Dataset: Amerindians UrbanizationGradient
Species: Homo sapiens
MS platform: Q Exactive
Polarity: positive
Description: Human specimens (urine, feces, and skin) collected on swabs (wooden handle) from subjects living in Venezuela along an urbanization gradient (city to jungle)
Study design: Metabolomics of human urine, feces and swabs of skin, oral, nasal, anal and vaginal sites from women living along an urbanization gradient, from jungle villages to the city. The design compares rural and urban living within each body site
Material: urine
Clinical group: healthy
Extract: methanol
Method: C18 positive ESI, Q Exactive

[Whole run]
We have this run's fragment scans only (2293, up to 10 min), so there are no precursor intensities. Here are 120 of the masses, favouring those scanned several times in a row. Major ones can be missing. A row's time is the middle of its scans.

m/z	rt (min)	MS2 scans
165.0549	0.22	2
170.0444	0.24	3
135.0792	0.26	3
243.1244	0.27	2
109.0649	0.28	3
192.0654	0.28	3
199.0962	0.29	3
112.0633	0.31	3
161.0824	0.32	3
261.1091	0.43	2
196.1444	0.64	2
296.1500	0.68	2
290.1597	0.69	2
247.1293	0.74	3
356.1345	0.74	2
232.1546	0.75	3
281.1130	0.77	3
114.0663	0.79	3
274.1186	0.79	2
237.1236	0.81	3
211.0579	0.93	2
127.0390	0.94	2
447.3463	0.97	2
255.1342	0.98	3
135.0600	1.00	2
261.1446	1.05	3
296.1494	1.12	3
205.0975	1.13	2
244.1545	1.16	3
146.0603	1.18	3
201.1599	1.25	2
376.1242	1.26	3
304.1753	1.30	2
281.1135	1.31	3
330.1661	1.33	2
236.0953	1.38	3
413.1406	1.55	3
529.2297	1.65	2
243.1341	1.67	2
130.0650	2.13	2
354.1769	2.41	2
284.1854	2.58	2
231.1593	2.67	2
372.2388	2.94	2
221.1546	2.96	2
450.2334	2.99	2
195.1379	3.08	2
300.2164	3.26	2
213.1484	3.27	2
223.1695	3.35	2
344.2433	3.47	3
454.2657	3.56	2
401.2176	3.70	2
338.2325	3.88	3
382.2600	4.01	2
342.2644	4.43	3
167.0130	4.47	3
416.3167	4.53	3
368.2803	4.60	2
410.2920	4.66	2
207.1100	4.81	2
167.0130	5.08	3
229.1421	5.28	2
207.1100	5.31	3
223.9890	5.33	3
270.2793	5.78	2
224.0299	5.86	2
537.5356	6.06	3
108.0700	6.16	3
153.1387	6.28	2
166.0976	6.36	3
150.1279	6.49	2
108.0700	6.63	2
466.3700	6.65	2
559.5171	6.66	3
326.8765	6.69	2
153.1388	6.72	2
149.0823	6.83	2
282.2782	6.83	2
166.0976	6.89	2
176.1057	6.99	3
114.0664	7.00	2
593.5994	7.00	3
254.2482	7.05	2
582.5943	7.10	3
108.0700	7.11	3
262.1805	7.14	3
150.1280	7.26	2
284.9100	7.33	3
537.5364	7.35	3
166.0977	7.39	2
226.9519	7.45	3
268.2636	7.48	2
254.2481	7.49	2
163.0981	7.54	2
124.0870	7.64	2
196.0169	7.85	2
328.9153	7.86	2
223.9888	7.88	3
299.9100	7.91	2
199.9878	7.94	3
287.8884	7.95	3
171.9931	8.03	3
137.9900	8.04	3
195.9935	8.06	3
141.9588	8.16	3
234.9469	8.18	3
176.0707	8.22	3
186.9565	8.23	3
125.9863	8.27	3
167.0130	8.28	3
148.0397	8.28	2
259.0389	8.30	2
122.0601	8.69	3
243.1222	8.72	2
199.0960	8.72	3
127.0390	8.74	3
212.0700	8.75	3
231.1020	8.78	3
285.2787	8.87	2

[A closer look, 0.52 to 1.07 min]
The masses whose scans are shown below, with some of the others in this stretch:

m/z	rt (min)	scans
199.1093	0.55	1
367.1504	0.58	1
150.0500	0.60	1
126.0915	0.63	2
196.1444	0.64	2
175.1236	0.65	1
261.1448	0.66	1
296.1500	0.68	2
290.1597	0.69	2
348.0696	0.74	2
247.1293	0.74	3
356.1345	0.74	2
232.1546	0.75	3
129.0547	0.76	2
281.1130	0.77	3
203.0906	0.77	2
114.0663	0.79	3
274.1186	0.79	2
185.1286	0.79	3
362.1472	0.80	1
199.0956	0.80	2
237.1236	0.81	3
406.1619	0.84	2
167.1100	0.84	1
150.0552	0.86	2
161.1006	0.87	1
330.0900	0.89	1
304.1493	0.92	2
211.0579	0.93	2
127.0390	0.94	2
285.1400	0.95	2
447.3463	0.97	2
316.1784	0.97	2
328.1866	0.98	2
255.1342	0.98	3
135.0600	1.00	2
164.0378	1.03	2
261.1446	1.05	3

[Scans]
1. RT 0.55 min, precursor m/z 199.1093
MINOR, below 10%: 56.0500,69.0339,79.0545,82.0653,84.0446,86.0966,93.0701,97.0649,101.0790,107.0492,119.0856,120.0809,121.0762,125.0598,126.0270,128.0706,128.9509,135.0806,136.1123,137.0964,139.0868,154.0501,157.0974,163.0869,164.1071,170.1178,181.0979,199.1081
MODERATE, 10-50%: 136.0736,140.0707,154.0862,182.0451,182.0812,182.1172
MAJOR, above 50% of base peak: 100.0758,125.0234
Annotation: By mass alone: 157.0974 C7H13N2O2+, 119.0856 C9H11+, 86.0966 C5H12N+, 84.0446 C4H6NO+, 79.0545 C6H7+, 69.0339 C4H5O+. No formula scored well. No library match.

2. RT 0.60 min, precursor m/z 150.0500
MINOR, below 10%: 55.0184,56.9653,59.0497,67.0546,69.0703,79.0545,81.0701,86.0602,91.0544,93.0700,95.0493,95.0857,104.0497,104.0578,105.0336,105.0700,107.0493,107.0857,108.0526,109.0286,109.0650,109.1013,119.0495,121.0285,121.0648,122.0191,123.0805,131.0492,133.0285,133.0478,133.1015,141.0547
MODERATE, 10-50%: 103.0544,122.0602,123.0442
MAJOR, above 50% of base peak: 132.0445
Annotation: By mass alone: 105.0700 C8H9+, 103.0544 C8H7+, 79.0545 C6H7+. No formula scored well. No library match.

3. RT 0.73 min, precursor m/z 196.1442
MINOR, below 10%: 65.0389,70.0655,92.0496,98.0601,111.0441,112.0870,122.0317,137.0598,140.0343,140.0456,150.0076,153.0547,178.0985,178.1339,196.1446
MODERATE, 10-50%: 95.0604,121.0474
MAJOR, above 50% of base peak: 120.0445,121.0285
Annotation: Composition C10H18N3O+; not identified further. This scan alone may not settle the call. Some main peaks are unassigned, so the spectrum may be mixed.

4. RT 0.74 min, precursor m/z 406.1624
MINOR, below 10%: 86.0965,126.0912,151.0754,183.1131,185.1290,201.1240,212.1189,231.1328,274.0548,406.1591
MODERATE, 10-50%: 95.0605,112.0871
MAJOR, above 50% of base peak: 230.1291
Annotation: Mass differences fit C6H8O6 to 230.1291. By mass alone: 112.0871 C5H10N3+, 95.0605 C5H7N2+. Ranked ion formulas (unconfirmed): C20H20N7O3+, score 0.19. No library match.

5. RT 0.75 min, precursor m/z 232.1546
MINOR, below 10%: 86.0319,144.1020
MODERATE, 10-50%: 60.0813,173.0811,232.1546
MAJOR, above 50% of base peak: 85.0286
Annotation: CAR 4:0, C11H21NO4, [M+H]+; acylcarnitine by its class-specific fragments.
Peak assignments:
- m/z 60.0813 C3H10N+
- m/z 85.0286 C4H5O2+
- m/z 173.0811 C8H13O4+ (loss of C3H9N)
- m/z 232.1546 precursor

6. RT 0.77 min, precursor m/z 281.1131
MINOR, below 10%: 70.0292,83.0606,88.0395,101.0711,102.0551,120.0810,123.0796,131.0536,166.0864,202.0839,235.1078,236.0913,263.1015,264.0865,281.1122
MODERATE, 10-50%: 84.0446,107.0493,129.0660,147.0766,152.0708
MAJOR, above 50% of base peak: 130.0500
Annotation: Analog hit: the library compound | NC(=O)CCC(NC(=O)CCc1ccccc1)C(=O)O | [M+H]+ | delta +1.9793 | +O -CH2. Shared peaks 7, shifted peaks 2. Formula C13H16N2O5, [M+H]+.
Peak assignments:
- m/z 83.0606 C4H7N2+
- m/z 84.0446 C4H6NO+
- m/z 101.0711 C4H9N2O+
- m/z 102.0551 C4H8NO2+
- m/z 107.0493 C7H7O+
- m/z 129.0660 C5H9N2O2+
- m/z 130.0500 C5H8NO3+
- m/z 147.0766 C5H11N2O3+
- m/z 152.0708 C8H10NO2+
- m/z 264.0865 C13H14NO5+ (loss of NH3)
- m/z 281.1122 precursor

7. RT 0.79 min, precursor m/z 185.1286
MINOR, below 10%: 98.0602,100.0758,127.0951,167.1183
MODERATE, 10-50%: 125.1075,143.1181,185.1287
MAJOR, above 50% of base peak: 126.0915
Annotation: Composition C9H17N2O2+; not identified further. Likely class: Pyrrolidines.
Peak assignments:
- m/z 98.0602 C5H8NO+ (loss of C4H9NO)
- m/z 100.0758 C5H10NO+ (loss of C4H7NO)
- m/z 125.1075 C7H13N2+ (loss of C2H4O2)
- m/z 126.0915 C7H12NO+ (loss of C2H5NO)
- m/z 143.1181 C7H15N2O+ (loss of C2H2O)
- m/z 185.1287 precursor

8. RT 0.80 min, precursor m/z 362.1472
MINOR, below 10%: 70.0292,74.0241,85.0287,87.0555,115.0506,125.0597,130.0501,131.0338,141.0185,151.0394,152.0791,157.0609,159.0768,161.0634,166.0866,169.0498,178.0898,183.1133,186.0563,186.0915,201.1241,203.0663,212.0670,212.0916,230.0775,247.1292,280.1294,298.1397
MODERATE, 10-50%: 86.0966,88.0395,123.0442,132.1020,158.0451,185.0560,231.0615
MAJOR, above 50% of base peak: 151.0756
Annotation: By mass alone: 130.0501 C5H8NO3+, 88.0395 C3H6NO2+, 86.0966 C5H12N+, 70.0292 C3H4NO+. Possible markers: 86.0966 (leucine or isoleucine immonium). No formula scored well. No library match.

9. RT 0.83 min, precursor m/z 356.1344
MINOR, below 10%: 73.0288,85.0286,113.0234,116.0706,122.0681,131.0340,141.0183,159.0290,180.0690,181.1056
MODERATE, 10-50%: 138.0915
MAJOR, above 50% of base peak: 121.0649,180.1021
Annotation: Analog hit: Acetaminophen glucuronide | CC(O)=Nc1ccc(OC2OC(C(=O)O)C(O)C(O)C2O)cc1 | [M+H]+ | delta +28.0313 | +C2H4. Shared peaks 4, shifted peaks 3. Formula C16H21NO8, [M+H]+. Treat the relationship as a lead only.
Peak assignments:
- m/z 73.0288 C3H5O2+
- m/z 85.0286 C4H5O2+
- m/z 113.0234 C5H5O3+
- m/z 121.0649 C8H9O+
- m/z 138.0915 C8H12NO+
- m/z 141.0183 C6H5O4+
- m/z 180.1021 C10H14NO2+

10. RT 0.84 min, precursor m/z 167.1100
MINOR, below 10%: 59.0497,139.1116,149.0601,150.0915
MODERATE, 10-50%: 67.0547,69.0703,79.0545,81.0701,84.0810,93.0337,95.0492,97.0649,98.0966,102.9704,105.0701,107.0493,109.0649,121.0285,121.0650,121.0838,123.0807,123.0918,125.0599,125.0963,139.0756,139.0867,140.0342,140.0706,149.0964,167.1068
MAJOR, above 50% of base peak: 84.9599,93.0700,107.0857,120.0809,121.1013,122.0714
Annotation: No formula scored well. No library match.

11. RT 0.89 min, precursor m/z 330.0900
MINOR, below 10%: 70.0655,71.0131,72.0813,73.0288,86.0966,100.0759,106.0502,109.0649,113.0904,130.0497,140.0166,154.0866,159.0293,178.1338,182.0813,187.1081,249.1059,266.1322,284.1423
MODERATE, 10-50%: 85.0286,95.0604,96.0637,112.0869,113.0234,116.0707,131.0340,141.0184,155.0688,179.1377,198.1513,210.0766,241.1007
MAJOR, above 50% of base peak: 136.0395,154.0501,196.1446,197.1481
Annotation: By mass alone: 130.0497 C5H8NO3+, 116.0707 C5H10NO2+, 113.0234 C5H5O3+, 112.0869 C5H10N3+, 106.0502 C3H8NO3+, 95.0604 C5H7N2+, 86.0966 C5H12N+, 85.0286 C4H5O2+, 73.0288 C3H5O2+, 72.0813 C4H10N+. No formula scored well. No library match.

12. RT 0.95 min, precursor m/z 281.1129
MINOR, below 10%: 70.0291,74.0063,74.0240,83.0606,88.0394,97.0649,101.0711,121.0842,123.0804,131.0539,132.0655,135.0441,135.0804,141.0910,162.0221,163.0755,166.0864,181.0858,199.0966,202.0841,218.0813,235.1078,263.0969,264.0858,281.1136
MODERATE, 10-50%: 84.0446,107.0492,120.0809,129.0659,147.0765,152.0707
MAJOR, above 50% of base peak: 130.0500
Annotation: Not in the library, but it fragments like FA 9:4 amide of glutamine offset by +1.9793 = +O -CH2. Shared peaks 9, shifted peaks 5. Ion C13H17N2O5+, neutral C13H16N2O5. The formula is firmer than the structure.
Peak assignments:
- m/z 83.0606 C4H7N2+
- m/z 84.0446 C4H6NO+
- m/z 97.0649 C6H9O+
- m/z 101.0711 C4H9N2O+
- m/z 107.0492 C7H7O+
- m/z 120.0809 C8H10N+
- m/z 123.0804 C8H11O+
- m/z 129.0659 C5H9N2O2+
- m/z 130.0500 C5H8NO3+
- m/z 135.0441 C8H7O2+
- m/z 147.0765 C5H11N2O3+
- m/z 152.0707 C8H10NO2+
- m/z 235.1078 C12H15N2O3+ (loss of CH2O2)
- m/z 264.0858 C13H14NO5+ (loss of NH3)
- m/z 281.1136 precursor

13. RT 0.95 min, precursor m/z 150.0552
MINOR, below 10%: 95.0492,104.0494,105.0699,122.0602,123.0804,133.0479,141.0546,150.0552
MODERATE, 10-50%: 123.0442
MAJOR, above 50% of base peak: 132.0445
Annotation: Likely formula C8H7NO2 ([M+H]+, ion C8H8NO2+).
Candidates for C8H7NO2 [M+H]+, with the chance of each:
- 0.35 3H-indole-2,3-diol, OC1=Nc2ccccc2C1O
- 0.03 3-amino-3H-2-benzofuran-1-one, NC1OC(=O)c2ccccc21
- 0.03 2-methanimidoylbenzoic acid, N=Cc1ccccc1C(=O)O
- 0.59 none of these
Peak assignments:
- m/z 123.0442 C7H7O2+ (loss of HCN)
- m/z 132.0445 C8H6NO+ (loss of H2O)
- m/z 150.0552 precursor

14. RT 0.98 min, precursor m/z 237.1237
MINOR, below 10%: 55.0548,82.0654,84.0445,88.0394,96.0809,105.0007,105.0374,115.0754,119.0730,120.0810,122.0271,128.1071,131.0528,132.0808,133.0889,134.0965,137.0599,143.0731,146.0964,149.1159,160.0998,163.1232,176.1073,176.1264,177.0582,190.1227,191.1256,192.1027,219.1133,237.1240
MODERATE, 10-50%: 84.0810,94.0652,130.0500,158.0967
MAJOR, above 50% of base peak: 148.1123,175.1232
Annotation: Composition C12H17N2O3+; not identified further.
Peak assignments:
- m/z 82.0654 C5H8N+
- m/z 84.0810 C5H10N+
- m/z 94.0652 C6H8N+
- m/z 120.0810 C8H10N+
- m/z 128.1071 C7H14NO+
- m/z 130.0500 C5H8NO3+
- m/z 148.1123 C10H14N+ (loss of C2H3NO3)
- m/z 158.0967 C11H12N+ (loss of CH5NO3)
- m/z 163.1232 C10H15N2+ (loss of C2H2O3)
- m/z 175.1232 C11H15N2+ (loss of CH2O3)
- m/z 176.1073 C11H14NO+ (loss of CH3NO2)
- m/z 219.1133 C12H15N2O2+ (loss of H2O)
- m/z 237.1240 precursor

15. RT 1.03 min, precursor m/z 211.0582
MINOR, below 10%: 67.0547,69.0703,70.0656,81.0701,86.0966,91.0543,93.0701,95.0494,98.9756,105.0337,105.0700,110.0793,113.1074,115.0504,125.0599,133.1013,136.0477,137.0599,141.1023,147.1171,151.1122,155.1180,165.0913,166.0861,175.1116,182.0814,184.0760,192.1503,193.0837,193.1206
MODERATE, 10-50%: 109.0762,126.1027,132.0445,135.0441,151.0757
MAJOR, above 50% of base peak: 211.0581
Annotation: By mass alone: 115.0504 C4H7N2O2+, 95.0494 C6H7O+, 91.0543 C7H7+, 81.0701 C6H9+, 69.0703 C5H9+, 67.0547 C5H7+. No formula scored well. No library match.

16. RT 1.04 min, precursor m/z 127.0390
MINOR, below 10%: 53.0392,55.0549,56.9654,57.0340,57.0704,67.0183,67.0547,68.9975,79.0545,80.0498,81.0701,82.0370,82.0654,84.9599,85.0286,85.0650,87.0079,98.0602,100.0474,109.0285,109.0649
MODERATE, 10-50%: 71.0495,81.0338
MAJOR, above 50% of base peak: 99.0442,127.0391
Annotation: Composition C6H7O3+; not identified further.
Peak assignments:
- m/z 53.0392 C4H5+ (loss of C2H2O3)
- m/z 71.0495 C4H7O+ (loss of C2O2)
- m/z 81.0338 C5H5O+ (loss of CH2O2)
- m/z 99.0442 C5H7O2+ (loss of CO)
- m/z 109.0285 C6H5O2+ (loss of H2O)
- m/z 127.0391 precursor

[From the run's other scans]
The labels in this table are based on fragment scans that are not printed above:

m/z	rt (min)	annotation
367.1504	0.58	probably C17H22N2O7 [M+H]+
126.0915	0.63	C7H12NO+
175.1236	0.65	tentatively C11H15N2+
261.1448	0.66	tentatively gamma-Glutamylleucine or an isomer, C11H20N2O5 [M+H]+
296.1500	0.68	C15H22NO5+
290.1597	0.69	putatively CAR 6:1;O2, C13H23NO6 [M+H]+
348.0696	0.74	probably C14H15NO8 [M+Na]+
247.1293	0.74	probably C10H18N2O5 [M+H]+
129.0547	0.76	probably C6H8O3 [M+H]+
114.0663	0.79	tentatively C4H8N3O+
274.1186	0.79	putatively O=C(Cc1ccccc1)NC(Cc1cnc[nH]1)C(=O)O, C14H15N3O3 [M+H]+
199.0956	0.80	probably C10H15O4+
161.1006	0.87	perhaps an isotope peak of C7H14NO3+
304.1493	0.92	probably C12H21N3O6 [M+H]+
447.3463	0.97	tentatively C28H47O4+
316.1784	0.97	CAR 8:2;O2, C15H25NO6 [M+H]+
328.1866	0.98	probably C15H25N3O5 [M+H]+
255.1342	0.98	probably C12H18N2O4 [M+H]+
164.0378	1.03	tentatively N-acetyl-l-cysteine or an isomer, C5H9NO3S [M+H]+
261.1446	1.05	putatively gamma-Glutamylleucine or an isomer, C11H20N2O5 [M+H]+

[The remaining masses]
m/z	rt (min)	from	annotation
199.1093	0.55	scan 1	unknown
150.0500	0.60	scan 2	unknown
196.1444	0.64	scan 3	probably C10H18N3O+ (the spectrum may be mixed)
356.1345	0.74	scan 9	probably C16H21NO8 [M+H]+
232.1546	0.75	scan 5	CAR 4:0, C11H21NO4 [M+H]+
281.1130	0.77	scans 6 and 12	probably C13H16N2O5 [M+H]+
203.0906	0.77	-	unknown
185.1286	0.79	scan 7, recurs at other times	C9H17N2O2+ (perhaps background, or a peak's tail)
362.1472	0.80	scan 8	unknown
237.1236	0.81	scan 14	C12H17N2O3+
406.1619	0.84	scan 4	unknown
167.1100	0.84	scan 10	unknown
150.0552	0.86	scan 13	probably C8H7NO2 [M+H]+
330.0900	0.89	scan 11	unknown
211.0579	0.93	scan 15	unknown
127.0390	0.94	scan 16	C6H7O3+
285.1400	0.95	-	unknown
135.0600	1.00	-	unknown